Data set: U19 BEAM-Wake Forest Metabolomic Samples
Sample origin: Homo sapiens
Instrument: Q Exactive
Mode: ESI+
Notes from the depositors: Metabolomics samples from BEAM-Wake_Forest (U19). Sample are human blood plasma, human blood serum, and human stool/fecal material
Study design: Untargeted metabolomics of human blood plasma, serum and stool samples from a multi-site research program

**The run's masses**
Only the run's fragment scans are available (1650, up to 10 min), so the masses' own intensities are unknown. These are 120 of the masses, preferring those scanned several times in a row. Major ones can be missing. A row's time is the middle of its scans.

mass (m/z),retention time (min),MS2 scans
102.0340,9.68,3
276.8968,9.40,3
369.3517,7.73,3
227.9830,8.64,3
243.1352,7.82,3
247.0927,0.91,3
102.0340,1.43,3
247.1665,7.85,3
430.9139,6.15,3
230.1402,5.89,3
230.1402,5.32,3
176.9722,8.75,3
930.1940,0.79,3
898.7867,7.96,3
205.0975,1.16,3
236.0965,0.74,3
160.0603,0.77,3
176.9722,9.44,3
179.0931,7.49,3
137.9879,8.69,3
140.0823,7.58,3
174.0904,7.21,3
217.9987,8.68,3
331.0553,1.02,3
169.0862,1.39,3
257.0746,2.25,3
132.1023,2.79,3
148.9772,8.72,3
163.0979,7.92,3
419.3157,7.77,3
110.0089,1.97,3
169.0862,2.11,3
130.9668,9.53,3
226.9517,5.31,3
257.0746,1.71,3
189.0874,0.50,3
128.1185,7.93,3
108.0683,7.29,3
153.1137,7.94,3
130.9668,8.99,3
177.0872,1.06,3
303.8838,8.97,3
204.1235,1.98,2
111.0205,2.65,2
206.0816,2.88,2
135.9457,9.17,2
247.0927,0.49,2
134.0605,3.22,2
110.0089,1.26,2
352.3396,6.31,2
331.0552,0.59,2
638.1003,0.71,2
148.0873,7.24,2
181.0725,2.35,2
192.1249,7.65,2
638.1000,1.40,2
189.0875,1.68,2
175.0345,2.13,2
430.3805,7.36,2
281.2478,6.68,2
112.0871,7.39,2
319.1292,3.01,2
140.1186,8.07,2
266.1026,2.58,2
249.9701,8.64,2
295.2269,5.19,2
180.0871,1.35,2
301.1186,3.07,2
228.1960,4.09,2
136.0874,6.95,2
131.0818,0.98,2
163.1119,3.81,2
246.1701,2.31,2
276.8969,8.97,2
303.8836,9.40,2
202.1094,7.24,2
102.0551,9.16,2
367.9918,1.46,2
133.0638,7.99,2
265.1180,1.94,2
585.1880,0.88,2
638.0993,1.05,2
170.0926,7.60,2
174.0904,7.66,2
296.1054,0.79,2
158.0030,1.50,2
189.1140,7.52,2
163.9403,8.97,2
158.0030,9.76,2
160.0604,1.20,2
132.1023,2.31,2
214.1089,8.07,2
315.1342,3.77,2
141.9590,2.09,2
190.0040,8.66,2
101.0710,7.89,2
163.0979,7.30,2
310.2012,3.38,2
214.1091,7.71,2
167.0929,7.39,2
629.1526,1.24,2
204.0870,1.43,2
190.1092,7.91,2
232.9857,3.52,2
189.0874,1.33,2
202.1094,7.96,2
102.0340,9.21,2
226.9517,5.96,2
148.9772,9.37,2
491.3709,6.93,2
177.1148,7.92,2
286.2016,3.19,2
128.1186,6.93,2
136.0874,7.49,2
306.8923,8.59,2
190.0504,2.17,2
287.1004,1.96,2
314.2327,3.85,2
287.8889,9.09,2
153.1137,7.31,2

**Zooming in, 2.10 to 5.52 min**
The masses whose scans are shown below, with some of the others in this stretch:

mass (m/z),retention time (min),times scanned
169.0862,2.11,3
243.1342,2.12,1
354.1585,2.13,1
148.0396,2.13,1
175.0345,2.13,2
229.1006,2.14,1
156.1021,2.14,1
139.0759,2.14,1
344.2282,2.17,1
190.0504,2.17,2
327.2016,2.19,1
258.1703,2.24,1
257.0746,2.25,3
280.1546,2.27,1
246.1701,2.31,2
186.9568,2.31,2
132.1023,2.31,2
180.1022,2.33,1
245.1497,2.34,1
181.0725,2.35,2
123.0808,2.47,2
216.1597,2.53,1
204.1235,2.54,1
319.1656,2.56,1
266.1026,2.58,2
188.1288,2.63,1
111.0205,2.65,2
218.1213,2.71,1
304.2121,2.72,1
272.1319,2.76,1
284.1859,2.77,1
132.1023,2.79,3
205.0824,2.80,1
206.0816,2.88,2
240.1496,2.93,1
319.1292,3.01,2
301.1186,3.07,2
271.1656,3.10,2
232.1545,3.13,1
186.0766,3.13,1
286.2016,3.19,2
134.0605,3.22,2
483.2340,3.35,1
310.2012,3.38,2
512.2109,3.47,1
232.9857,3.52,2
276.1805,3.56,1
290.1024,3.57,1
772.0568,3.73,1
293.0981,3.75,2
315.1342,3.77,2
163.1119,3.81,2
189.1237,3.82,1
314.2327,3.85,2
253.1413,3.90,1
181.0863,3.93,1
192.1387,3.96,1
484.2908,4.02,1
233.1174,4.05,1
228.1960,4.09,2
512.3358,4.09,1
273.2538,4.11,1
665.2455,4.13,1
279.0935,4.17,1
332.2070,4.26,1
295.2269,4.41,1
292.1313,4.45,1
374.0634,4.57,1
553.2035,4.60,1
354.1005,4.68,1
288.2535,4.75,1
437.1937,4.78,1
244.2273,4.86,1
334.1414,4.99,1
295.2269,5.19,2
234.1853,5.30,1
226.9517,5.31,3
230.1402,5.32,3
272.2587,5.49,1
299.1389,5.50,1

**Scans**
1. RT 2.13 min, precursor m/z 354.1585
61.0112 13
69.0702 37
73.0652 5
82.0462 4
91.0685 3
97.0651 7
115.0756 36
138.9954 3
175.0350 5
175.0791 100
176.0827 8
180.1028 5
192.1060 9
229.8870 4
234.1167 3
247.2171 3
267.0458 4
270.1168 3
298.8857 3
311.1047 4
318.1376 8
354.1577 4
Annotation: Ion formula probably C14H28NO7S+. Confidence 0.73.
Peak assignments: 61.0112 C2H5S+; 69.0702 C5H9+; 73.0652 C4H9O+; 97.0651 C6H9O+; 115.0756 C6H11O2+; 175.0791 C8H15O2S+; 180.1028 C10H14NO2+; 192.1060 C8H18NO2S+; 318.1376 C14H24NO5S+; 354.1577 C14H28NO7S+ precursor

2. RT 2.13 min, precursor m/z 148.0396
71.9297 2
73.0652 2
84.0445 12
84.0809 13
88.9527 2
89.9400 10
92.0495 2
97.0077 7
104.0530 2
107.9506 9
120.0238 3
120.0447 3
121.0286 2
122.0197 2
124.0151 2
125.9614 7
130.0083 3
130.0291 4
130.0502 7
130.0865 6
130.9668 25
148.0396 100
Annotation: Ion formula probably C8H6NO2+. The call may need more than this one scan.

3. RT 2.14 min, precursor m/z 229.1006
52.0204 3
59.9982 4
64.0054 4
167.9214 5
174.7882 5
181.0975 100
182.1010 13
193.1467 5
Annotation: C10H17N2O2S+; most likely C10H16N2O2S as [M+H]+. No structure assigned. A better scan would help confirm this. Confidence 0.91.
Peak assignments: 181.0975 C9H13N2O2+

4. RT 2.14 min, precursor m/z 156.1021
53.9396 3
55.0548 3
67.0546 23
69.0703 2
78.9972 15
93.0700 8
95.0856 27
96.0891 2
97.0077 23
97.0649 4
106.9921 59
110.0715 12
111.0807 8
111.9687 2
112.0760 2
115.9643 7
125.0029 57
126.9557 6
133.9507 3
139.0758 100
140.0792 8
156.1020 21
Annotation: The ion is C8H14NO2+.

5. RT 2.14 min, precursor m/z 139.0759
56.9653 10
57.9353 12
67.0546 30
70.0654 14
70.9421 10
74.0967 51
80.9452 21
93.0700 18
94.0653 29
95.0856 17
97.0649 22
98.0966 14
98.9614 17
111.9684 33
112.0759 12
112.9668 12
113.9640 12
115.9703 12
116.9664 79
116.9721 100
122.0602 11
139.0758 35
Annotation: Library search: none. No formula scored well. Losses from the precursor: C2H2O to 97.0649, CO2 to 95.0856, CH2O2 to 93.0700. By mass alone: 97.0649 C6H9O+, 95.0856 C7H11+, 94.0653 C6H8N+, 93.0700 C7H9+, 74.0967 C4H12N+, 70.0654 C4H8N+, 67.0546 C5H7+.

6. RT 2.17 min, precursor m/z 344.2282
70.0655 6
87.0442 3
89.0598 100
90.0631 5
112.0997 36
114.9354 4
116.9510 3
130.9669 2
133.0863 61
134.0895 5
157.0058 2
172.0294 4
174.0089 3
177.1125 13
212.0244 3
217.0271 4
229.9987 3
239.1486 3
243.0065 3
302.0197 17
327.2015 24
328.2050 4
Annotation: Likely heptaethylene glycol, OCCOCCOCCOCCOCCOCCOCCO (C14H30O8, [M+NH4]+). Confidence 0.74.
Possible structures for C14H30O8 [M+NH4]+ (probability): heptaethylene glycol, OCCOCCOCCOCCOCCOCCOCCO: 0.74; something else: 0.26
Peak assignments: 89.0598 C4H9O2+; 133.0863 C6H13O3+; 177.1125 C8H17O4+; 327.2015 C14H31O8+

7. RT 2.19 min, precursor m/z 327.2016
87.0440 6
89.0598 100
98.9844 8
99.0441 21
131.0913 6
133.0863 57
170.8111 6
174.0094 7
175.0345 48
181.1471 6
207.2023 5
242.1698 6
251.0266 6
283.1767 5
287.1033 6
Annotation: Appears at about the same time as scan 6, and together they fit one molecule, C14H30O8, as [M+NH4]+ there and [M+H]+ here. [M+H]+ of C14H30O8; probably heptaethylene glycol, OCCOCCOCCOCCOCCOCCOCCO or a near isomer. Confidence 0.89. Class: Organooxygen compounds.
Possible structures for C14H30O8 [M+H]+ (probability): heptaethylene glycol, OCCOCCOCCOCCOCCOCCOCCO: 0.45; something else: 0.55
Peak assignments: 87.0440 C4H7O2+; 89.0598 C4H9O2+; 99.0441 C5H7O2+; 133.0863 C6H13O3+

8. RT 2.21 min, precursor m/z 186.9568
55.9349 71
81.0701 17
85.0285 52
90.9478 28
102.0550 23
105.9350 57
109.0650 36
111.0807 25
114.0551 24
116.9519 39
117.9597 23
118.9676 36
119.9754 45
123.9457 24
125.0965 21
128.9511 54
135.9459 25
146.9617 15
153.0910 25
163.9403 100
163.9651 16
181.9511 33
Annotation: Reads as inorganic or metal-containing ion. Confidence 0.80.

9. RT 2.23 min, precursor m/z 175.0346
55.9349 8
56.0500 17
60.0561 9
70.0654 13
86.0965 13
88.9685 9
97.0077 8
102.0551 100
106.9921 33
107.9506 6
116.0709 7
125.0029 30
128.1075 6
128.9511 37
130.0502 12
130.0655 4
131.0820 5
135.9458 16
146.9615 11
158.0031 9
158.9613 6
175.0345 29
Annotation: Reads as inorganic or metal-containing ion. A better scan would help confirm this. Confidence 0.78.

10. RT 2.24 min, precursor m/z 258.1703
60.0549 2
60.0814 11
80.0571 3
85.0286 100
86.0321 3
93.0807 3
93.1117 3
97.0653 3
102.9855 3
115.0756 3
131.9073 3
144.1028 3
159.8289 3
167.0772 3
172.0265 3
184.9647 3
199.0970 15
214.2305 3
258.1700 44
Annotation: Level 3: CAR 6:1 | C13H23NO4 | [M+H]+.
Peak assignments: 60.0814 C3H10N+; 85.0286 C4H5O2+; 199.0970 C10H15O4+; 258.1700 C13H24NO4+ precursor

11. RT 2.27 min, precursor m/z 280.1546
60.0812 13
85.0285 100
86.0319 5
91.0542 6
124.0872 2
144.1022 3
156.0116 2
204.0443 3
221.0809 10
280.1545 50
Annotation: Level 2: Phenylacetyl-carnitine | C15H22NO4 | [M]+ | C[N+](C)(C)CC(CC(=O)O)OC(=O)Cc1ccccc1 Regioisomers cannot be ruled out by MS2.
Peak assignments: 60.0812 C3H10N+ protonated trimethylamine; 85.0285 C4H5O2+ acylcarnitine marker; 91.0542 C7H7+ benzyl/tropylium; 144.1022 C7H14NO2+; 221.0809 C12H13O4+; 280.1545 C15H22NO4+ precursor

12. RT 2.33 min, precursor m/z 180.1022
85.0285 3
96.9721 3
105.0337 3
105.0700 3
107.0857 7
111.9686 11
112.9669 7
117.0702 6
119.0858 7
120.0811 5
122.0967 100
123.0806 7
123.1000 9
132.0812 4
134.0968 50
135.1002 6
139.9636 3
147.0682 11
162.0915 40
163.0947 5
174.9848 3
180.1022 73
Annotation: C10H14NO2+; most likely C10H13NO2 as [M+H]+. No structure assigned. Confidence 0.99. Class: Benzene and substituted derivatives.
Peak assignments: 107.0857 C8H11+; 117.0702 C9H9+; 119.0858 C9H11+; 120.0811 C8H10N+; 122.0967 C8H12N+; 123.0806 C8H11O+; 132.0812 C9H10N+; 134.0968 C9H12N+; 147.0682 C9H9NO+•; 162.0915 C10H12NO+; 180.1022 C10H14NO2+ precursor

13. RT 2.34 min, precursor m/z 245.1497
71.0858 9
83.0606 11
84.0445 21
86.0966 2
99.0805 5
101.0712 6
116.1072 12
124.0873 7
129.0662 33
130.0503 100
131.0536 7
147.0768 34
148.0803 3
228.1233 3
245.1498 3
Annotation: Level 2: C11H20N2O4 | [M+H]+ | CCCCCC(=O)NC(CCC(N)=O)C(=O)O Stereochemistry is not determined.
Peak assignments: 71.0858 C5H11+; 83.0606 C4H7N2+; 84.0445 C4H6NO+; 99.0805 C6H11O+; 101.0712 C4H9N2O+; 116.1072 C6H14NO+; 129.0662 C5H9N2O2+; 130.0503 C5H8NO3+; 147.0768 C5H11N2O3+; 228.1233 C11H18NO4+; 245.1498 C11H21N2O4+ precursor

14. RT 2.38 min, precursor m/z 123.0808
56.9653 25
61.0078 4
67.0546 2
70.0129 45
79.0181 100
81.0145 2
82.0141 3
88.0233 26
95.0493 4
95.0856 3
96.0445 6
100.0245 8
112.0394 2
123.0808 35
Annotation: C8H11O+; most likely C8H10O as [M+H]+. No structure assigned. Confidence 0.98.
Peak assignments: 79.0181 C5H3O+; 95.0493 C6H7O+; 123.0808 C8H11O+ precursor

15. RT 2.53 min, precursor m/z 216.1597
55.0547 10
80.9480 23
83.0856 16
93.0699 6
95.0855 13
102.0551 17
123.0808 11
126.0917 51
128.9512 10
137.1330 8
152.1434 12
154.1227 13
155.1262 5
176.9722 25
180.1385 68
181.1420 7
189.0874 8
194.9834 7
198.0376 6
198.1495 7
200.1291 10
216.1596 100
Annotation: The ion is C11H22NO3+. Confidence 0.98.
Peak assignments: 55.0547 C4H7+; 83.0856 C6H11+; 93.0699 C7H9+; 95.0855 C7H11+; 102.0551 C4H8NO2+; 123.0808 C8H11O+; 126.0917 C7H12NO+; 137.1330 C10H17+; 152.1434 C10H18N+; 154.1227 C9H16NO+; 180.1385 C11H18NO+; 198.1495 C11H20NO2+; 200.1291 C10H18NO3+; 216.1596 C11H22NO3+ precursor

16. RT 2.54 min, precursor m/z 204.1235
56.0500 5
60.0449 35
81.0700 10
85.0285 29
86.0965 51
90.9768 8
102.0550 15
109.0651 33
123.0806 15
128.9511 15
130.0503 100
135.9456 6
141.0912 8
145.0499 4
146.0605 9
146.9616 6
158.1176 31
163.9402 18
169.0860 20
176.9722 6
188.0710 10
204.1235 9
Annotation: The ion is C9H18NO4+. Confidence 0.99. Class: Carboxylic acids and derivatives.
Peak assignments: 56.0500 C3H6N+; 60.0449 C2H6NO+; 81.0700 C6H9+; 85.0285 C4H5O2+; 86.0965 C5H12N+; 102.0550 C4H8NO2+; 109.0651 C7H9O+; 123.0806 C8H11O+; 130.0503 C5H8NO3+; 141.0912 C8H13O2+; 145.0499 C6H9O4+; 158.1176 C8H16NO2+; 169.0860 C9H13O3+; 204.1235 C9H18NO4+ precursor

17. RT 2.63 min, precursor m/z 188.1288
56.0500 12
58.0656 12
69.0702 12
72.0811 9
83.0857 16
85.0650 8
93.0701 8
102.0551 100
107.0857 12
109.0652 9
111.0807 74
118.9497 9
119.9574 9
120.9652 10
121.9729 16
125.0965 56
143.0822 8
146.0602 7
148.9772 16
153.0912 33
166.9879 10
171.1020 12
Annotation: The ion is C9H18NO3+. Confidence 0.90.
Peak assignments: 56.0500 C3H6N+; 58.0656 C3H8N+; 69.0702 C5H9+; 72.0811 C4H10N+; 83.0857 C6H11+; 85.0650 C5H9O+; 93.0701 C7H9+; 102.0551 C4H8NO2+; 107.0857 C8H11+; 109.0652 C7H9O+; 111.0807 C7H11O+; 125.0965 C8H13O+; 153.0912 C9H13O2+; 171.1020 C9H15O3+

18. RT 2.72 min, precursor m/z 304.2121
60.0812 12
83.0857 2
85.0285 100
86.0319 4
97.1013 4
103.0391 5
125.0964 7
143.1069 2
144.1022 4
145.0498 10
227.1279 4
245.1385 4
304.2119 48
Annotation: CAR 8:0;O, C15H29NO5, [M+H]+; acylcarnitine by its class-specific fragments. The places of the oxygens and of any double bond are not determined.
Peak assignments: 60.0812 C3H10N+; 85.0285 C4H5O2+; 103.0391 C4H7O3+; 125.0964 C8H13O+; 145.0498 C6H9O4+; 304.2119 C15H30NO5+ precursor

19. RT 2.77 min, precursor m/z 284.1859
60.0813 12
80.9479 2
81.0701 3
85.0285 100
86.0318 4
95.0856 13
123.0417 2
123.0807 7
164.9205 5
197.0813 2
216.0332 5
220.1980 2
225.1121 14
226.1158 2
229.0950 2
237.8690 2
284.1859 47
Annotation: acylcarnitine; CAR 8:2; C15H25NO4; [M+H]+.
Peak assignments: 60.0813 C3H10N+; 85.0285 C4H5O2+; 95.0856 C7H11+; 123.0807 C8H11O+; 225.1121 C12H17O4+; 284.1859 C15H26NO4+ precursor

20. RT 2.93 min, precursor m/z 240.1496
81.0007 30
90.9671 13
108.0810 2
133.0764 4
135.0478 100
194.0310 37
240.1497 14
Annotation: Ion formula probably C15H18N3+. Some main peaks are unassigned, so the spectrum may be mixed.

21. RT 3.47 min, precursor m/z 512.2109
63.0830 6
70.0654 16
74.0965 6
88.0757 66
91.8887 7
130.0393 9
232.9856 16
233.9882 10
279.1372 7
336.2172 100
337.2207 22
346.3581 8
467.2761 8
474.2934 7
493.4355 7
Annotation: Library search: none. No formula scored well. By mass alone: 88.0757 C4H10NO+, 74.0965 C4H12N+, 70.0654 C4H8N+. Often a marker: 70.0654 (proline immonium); isomers are possible.

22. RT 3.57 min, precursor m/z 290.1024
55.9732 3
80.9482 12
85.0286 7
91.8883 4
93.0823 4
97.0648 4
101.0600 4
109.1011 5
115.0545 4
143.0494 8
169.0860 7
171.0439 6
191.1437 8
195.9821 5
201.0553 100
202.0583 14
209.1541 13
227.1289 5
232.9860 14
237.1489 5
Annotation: Ion formula probably C15H16NO5+. Confidence 0.88.
Peak assignments: 85.0286 C4H5O2+; 97.0648 C6H9O+; 101.0600 C5H9O2+; 115.0545 C9H7+; 143.0494 C10H7O+; 169.0860 C9H13O3+; 171.0439 C11H7O2+; 201.0553 C12H9O3+

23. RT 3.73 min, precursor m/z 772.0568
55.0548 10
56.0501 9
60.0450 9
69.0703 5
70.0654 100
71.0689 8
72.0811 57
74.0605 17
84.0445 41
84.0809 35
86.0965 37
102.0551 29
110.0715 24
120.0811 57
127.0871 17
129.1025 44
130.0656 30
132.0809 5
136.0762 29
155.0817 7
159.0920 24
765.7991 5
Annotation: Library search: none. No formula scored well. By mass alone: 159.0920 C10H11N2+, 155.0817 C7H11N2O2+, 136.0762 C8H10NO+, 130.0656 C9H8N+, 129.1025 C6H13N2O+, 127.0871 C6H11N2O+, 120.0811 C8H10N+, 110.0715 C5H8N3+, 102.0551 C4H8NO2+, 86.0965 C5H12N+, 84.0809 C5H10N+, 84.0445 C4H6NO+, 74.0605 C3H8NO+, 72.0811 C4H10N+, 70.0654 C4H8N+. Often a marker: 159.0920 (tryptophan immonium), 136.0762 (tyrosine immonium), 130.0656 (indole methylene); isomers are possible.

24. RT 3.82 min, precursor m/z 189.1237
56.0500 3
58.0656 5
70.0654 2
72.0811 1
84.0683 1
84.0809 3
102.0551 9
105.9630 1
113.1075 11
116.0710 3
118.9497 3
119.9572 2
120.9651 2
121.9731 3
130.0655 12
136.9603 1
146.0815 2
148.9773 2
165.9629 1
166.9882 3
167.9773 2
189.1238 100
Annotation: C8H17N2O3+; most likely C8H16N2O3 as [M+H]+. No structure assigned. Confidence 0.79.
Peak assignments: 56.0500 C3H6N+; 58.0656 C3H8N+; 70.0654 C4H8N+; 72.0811 C4H10N+; 84.0809 C5H10N+; 102.0551 C4H8NO2+; 113.1075 C6H13N2+; 116.0710 C5H10NO2+; 146.0815 C6H12NO3+; 189.1238 C8H17N2O3+ precursor

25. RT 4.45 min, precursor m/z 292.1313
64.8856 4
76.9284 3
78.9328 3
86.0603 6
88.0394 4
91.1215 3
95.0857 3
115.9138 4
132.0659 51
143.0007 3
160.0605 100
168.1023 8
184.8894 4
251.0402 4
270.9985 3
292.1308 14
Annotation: Ion formula probably C17H19NNaO2+. Another ion of the same compound would help confirm this. Some main peaks are unassigned, so the spectrum may be mixed.

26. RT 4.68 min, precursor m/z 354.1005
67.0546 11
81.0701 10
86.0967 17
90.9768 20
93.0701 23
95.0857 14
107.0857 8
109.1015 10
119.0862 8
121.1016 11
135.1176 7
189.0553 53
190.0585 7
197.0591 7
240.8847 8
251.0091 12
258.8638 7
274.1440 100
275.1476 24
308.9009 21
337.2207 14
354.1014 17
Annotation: C16H20NO6S+; most likely C16H19NO6S as [M+H]+. No structure assigned. A better scan would help confirm this. Confidence 0.90.
Possible structures for C16H19NO6S [M+H]+ (probability): O=C(C=CC=Cc1ccc(O)c(OS(=O)(=O)O)c1)N1CCCCC1 (in silico): 0.08; O=C(C=CC=Cc1ccc(OS(=O)(=O)O)c(O)c1)N1CCCCC1 (in silico): 0.06; something else: 0.86
Peak assignments: 67.0546 C5H7+; 81.0701 C6H9+; 86.0967 C5H12N+; 93.0701 C7H9+; 95.0857 C7H11+; 107.0857 C8H11+; 109.1015 C8H13+; 119.0862 C9H11+; 121.1016 C9H13+; 135.1176 C10H15+; 189.0553 C11H9O3+; 197.0591 C13H9O2+; 274.1440 C16H20NO3+; 354.1014 C16H20NO6S+ precursor

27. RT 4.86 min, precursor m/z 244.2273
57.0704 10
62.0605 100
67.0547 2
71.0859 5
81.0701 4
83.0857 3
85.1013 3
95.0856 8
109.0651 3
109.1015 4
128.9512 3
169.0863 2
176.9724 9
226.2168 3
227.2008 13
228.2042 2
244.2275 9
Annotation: [M+H]+ of N-lauroylethanolamine (C14H29NO2); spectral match. CCCCCCCCCCCC(=O)NCCO Chain isomers are possible.
Peak assignments: 57.0704 C4H9+; 62.0605 C2H8NO+; 67.0547 C5H7+; 71.0859 C5H11+; 81.0701 C6H9+; 95.0856 C7H11+; 109.1015 C8H13+; 226.2168 C14H28NO+; 227.2008 C14H27O2+; 244.2275 C14H30NO2+ precursor

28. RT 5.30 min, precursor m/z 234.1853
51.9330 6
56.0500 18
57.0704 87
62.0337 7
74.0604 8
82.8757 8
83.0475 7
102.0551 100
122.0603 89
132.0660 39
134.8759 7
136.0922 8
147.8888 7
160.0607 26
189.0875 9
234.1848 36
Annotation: Ion formula probably C15H24NO+. Confidence 0.75.
Peak assignments: 56.0500 C3H6N+; 57.0704 C4H9+; 74.0604 C3H8NO+; 122.0603 C7H8NO+; 234.1848 C15H24NO+ precursor

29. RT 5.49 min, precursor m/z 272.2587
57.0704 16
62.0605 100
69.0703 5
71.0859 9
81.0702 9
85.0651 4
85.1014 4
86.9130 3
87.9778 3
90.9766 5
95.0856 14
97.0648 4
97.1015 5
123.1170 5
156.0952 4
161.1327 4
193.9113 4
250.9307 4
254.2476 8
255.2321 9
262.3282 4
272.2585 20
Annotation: Fragments are those of a N-acylethanolamine. Mass fits NAE 14:0, C16H33NO2, as [M+H]+.
Peak assignments: 57.0704 C4H9+; 62.0605 C2H8NO+; 69.0703 C5H9+; 71.0859 C5H11+; 81.0702 C6H9+; 95.0856 C7H11+; 97.0648 C6H9O+; 97.1015 C7H13+; 123.1170 C9H15+; 254.2476 C16H32NO+; 255.2321 C16H31O2+; 272.2585 C16H34NO2+ precursor

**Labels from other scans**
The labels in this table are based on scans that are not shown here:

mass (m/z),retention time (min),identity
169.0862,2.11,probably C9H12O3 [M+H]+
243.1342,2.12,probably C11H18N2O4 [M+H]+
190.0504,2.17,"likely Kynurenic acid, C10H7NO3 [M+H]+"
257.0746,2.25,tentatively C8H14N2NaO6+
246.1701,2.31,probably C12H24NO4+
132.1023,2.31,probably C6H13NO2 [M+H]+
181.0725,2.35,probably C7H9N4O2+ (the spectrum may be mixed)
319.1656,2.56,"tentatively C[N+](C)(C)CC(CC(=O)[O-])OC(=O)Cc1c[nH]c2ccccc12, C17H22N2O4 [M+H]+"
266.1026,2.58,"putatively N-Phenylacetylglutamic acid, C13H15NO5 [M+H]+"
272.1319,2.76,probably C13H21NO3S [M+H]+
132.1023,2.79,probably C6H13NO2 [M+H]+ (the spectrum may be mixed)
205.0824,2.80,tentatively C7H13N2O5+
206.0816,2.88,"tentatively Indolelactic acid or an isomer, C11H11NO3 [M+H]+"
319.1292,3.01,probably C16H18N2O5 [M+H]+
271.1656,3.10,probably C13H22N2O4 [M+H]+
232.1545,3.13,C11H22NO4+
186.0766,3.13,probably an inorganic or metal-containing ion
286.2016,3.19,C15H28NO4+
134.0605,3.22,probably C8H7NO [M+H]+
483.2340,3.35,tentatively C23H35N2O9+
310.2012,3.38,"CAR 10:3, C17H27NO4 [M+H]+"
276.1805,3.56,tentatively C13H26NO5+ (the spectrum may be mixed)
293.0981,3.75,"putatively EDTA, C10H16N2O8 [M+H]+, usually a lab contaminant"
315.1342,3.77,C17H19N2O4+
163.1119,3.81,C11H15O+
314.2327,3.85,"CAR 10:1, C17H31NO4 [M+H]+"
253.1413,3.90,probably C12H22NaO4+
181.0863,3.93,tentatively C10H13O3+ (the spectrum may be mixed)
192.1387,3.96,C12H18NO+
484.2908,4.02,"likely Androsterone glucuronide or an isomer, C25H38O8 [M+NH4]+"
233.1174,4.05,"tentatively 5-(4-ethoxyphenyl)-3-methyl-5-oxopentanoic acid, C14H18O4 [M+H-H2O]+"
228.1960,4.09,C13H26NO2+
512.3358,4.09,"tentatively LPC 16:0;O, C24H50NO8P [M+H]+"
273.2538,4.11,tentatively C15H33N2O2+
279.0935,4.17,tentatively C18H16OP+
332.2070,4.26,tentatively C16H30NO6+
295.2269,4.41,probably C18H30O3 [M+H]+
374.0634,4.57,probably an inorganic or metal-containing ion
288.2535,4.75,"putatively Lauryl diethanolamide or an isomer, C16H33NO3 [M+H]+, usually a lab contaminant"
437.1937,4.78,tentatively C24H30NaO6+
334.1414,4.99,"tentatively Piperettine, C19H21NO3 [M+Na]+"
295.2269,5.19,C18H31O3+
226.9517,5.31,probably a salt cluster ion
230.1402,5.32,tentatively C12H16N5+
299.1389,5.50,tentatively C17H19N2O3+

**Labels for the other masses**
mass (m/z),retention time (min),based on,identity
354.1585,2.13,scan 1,tentatively C14H28NO7S+
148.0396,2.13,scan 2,tentatively C8H6NO2+
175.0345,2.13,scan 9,probably an inorganic or metal-containing ion
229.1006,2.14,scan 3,probably C10H16N2O2S [M+H]+
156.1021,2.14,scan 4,probably C8H14NO2+
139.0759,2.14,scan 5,unknown
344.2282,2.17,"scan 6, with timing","probably [M+NH4]+ of the molecule that gives 327.2016 (likely heptaethylene glycol or an isomer), usually a lab contaminant"
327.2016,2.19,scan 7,"likely heptaethylene glycol or an isomer, C14H30O8 [M+H]+, usually a lab contaminant"
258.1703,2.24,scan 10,"CAR 6:1, C13H23NO4 [M+H]+"
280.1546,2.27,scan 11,"putatively Phenylacetyl-carnitine, C15H22NO4 [M]+"
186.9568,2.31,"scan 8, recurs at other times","probably an inorganic or metal-containing ion (perhaps background, or a peak's tail)"
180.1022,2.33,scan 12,probably C10H13NO2 [M+H]+
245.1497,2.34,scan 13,"putatively CCCCCC(=O)NC(CCC(N)=O)C(=O)O, C11H20N2O4 [M+H]+"
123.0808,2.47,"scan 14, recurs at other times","probably C8H10O [M+H]+ (perhaps background, or a peak's tail)"
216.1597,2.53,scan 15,C11H22NO3+
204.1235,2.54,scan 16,C9H18NO4+
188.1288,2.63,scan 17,C9H18NO3+
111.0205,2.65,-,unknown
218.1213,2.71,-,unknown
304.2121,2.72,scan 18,"CAR 8:0;O, C15H29NO5 [M+H]+"
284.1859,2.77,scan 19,"CAR 8:2, C15H25NO4 [M+H]+"
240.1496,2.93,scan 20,tentatively C15H18N3+ (the spectrum may be mixed)
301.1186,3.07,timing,probably [M+H-H2O]+ of the molecule that gives 319.1292 (C16H18N2O5)
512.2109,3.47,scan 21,unknown
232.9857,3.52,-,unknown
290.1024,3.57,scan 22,tentatively C15H16NO5+
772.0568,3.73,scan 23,unknown
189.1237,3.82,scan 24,probably C8H16N2O3 [M+H]+
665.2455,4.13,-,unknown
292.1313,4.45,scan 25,tentatively C17H19NNaO2+ (the spectrum may be mixed)
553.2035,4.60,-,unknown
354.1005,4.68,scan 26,probably C16H19NO6S [M+H]+
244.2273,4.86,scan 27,"putatively N-lauroylethanolamine or an isomer, C14H29NO2 [M+H]+"
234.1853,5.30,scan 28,tentatively C15H24NO+
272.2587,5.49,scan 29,"NAE 14:0, C16H33NO2 [M+H]+"

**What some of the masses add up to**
- At 2.19 min, 2 masses probably come from one molecule, likely heptaethylene glycol or an isomer (C14H30O8), usually a lab contaminant: 327.2016 [M+H]+ and 344.2282 [M+NH4]+.
- At 3.01 min, 2 masses probably come from one molecule, C16H18N2O5: 319.1292 [M+H]+ and 301.1186 [M+H-H2O]+.